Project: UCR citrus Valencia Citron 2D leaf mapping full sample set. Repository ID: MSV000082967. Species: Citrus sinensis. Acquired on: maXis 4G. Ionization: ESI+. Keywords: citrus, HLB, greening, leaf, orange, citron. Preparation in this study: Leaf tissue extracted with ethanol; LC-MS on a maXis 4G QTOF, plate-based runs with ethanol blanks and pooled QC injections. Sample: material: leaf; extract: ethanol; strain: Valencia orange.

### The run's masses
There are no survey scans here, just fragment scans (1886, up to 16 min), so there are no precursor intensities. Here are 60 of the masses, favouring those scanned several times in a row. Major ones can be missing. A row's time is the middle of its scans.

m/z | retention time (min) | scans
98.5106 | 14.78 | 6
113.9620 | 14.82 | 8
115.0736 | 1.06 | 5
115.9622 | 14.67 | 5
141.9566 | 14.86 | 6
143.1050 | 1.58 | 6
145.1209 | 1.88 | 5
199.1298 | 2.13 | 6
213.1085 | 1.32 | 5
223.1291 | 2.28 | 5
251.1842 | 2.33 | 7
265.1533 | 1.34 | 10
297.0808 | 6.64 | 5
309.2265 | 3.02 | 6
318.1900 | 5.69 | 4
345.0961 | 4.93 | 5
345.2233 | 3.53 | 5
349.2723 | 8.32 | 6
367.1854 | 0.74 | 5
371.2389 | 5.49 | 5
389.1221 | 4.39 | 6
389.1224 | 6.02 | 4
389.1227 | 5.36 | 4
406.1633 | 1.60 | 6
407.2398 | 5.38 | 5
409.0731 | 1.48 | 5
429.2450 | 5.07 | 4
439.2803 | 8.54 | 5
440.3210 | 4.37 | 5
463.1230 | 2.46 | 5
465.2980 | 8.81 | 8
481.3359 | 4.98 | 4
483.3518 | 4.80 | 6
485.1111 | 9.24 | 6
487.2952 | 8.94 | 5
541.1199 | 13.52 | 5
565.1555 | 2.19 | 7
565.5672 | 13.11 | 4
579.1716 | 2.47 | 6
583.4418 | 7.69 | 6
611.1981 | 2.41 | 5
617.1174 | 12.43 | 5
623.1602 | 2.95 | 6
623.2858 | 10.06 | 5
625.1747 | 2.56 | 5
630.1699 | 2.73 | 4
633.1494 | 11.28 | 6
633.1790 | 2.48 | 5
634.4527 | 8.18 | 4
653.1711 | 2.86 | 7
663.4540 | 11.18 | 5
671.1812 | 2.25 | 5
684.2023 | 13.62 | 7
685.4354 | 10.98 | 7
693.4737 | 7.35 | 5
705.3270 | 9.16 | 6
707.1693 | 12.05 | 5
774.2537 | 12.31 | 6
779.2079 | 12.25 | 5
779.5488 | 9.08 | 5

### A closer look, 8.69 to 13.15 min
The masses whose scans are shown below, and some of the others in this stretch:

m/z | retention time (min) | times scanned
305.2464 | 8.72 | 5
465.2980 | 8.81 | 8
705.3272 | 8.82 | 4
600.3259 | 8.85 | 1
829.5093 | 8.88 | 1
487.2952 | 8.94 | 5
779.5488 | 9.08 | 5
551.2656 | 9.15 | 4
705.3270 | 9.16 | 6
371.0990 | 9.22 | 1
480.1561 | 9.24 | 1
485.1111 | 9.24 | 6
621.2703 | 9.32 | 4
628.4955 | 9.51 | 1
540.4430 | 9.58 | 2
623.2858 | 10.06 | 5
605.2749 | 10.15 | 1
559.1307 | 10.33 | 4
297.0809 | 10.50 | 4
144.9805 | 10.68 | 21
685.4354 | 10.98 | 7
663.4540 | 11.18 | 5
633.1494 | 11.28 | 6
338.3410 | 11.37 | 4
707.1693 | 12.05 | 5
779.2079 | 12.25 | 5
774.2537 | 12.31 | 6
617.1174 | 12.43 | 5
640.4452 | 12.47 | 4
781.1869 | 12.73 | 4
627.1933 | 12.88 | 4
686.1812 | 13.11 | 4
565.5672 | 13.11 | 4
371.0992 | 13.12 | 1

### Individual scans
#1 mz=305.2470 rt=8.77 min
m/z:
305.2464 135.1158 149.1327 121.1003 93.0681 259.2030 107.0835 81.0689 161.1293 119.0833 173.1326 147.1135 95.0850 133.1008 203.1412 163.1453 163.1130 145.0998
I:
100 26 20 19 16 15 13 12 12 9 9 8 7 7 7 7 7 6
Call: Ion formula C20H33O2+; adduct and structure open. Estimated probability 0.99.
Peaks:
305.2464: C20H33O2+ precursor
259.2030: C18H27O+ (C2H6O lost)
203.1412: C14H19O+
173.1326: C13H17+
149.1327: C11H17+
145.0998: C11H13+
135.1158: C10H15+
133.1008: C10H13+
121.1003: C9H13+
95.0850: C7H11+
81.0689: C6H9+

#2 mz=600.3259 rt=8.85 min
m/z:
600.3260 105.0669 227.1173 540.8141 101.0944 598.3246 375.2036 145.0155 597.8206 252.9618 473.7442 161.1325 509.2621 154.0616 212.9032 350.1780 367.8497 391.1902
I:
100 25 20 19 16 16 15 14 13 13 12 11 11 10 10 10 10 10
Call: Mass differences fit C3H9NO2 to 509.2621. Low-mass fragments fit 161.1325 C12H17+.

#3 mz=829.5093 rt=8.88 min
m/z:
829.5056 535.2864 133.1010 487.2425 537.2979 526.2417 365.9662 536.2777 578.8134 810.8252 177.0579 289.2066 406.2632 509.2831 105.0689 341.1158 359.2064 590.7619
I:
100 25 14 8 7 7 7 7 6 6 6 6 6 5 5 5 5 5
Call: Low-mass fragments fit 133.1010 C10H13+.

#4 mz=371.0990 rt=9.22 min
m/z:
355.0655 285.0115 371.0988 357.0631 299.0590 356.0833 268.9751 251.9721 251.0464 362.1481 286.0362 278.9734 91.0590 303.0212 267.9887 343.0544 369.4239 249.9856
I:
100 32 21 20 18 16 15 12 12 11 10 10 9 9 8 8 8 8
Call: Reads as siloxane background ion. This scan alone may not settle the call. Estimated probability 0.93.

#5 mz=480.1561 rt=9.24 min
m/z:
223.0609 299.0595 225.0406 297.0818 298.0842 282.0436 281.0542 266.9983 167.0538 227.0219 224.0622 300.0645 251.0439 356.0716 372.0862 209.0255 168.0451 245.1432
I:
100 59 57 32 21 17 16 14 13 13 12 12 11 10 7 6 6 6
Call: Level 4: C23H25F3N3O3S+.
Peaks:
223.0609: C9H13F2O2S+
209.0255: C10H9O3S+
167.0538: C6H12FO2S+

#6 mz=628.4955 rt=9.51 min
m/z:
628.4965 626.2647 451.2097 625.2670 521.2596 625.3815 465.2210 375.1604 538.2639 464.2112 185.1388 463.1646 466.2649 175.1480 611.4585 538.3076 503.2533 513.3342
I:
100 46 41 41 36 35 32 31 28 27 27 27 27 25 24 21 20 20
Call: Best ion formula, uncertain: C32H70NO10+. This scan alone may not settle the call. Some main peaks are unassigned, so the spectrum may be mixed.

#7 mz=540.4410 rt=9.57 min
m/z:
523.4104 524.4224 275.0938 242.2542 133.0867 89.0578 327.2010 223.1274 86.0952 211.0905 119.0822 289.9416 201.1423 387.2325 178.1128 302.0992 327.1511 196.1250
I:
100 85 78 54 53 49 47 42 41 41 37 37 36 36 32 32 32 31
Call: Mass differences fit NH3 to 523.4104. Low-mass fragments fit 86.0952 C5H12N+.

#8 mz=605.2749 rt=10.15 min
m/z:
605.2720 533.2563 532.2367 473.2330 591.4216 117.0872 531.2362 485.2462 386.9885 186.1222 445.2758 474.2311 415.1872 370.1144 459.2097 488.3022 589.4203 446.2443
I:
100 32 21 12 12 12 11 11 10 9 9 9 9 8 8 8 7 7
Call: Best ion formula, uncertain: C36H37N4O5+. Another ion of the same compound would help confirm this. Estimated probability 0.77.
Peaks:
605.2720: C36H37N4O5+ precursor
533.2563: C33H33N4O3+ (C3H4O2 lost)
531.2362: C33H31N4O3+ (C3H6O2 lost)
473.2330: C31H29N4O+
370.1144: C22H16N3O3+
186.1222: C8H16N3O2+

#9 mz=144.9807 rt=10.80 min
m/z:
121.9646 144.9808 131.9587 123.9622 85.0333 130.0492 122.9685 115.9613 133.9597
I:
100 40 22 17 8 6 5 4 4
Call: Reads as inorganic or metal-containing ion. Estimated probability 0.80.

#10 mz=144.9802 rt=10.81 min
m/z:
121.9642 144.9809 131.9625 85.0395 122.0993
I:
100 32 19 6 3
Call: Best ion formula, uncertain: C2H7ClO3P+. This scan alone may not settle the call. Some main peaks are unassigned, so the spectrum may be mixed.

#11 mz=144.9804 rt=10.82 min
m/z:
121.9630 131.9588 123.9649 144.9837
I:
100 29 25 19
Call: Best ion formula, uncertain: C2H7ClO3P+. This scan alone may not settle the call. Some main peaks are unassigned, so the spectrum may be mixed.

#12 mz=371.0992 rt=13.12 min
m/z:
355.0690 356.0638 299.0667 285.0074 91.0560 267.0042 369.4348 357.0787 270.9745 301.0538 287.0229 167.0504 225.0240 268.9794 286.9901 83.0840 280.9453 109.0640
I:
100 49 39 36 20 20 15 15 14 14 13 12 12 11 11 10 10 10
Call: Reads as siloxane background ion. Estimated probability 0.95.

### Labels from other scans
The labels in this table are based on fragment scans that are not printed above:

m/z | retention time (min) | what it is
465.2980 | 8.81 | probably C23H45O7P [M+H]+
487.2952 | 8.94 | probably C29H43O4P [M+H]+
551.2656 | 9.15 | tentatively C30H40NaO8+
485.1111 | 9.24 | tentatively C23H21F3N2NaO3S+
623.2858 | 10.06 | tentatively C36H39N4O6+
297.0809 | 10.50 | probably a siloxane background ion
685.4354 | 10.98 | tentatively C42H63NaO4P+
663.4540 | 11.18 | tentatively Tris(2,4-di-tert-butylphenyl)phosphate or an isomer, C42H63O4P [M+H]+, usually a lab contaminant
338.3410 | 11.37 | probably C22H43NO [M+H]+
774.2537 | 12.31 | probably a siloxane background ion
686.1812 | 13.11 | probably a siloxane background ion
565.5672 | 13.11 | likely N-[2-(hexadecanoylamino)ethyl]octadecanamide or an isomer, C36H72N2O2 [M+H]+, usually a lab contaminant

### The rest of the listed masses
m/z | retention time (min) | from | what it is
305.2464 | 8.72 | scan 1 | C20H33O2+
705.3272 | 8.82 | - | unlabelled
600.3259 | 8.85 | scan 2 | unlabelled
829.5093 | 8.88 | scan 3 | unlabelled
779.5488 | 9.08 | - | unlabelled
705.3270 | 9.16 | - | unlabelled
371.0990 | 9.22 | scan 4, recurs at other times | probably a siloxane background ion (perhaps background, or a peak's tail)
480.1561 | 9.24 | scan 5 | C23H25F3N3O3S+
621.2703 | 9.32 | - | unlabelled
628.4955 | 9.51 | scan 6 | tentatively C32H70NO10+ (the spectrum may be mixed)
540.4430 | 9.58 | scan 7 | unlabelled
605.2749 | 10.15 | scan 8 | tentatively C36H37N4O5+
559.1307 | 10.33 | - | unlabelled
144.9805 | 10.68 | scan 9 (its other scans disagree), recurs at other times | probably an inorganic or metal-containing ion (perhaps background, or a peak's tail)
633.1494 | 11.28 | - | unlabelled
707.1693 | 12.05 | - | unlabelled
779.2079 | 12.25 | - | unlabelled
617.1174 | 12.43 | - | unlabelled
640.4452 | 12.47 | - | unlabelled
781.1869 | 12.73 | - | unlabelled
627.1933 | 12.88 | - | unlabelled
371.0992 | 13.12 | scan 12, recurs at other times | probably a siloxane background ion (perhaps background, or a peak's tail)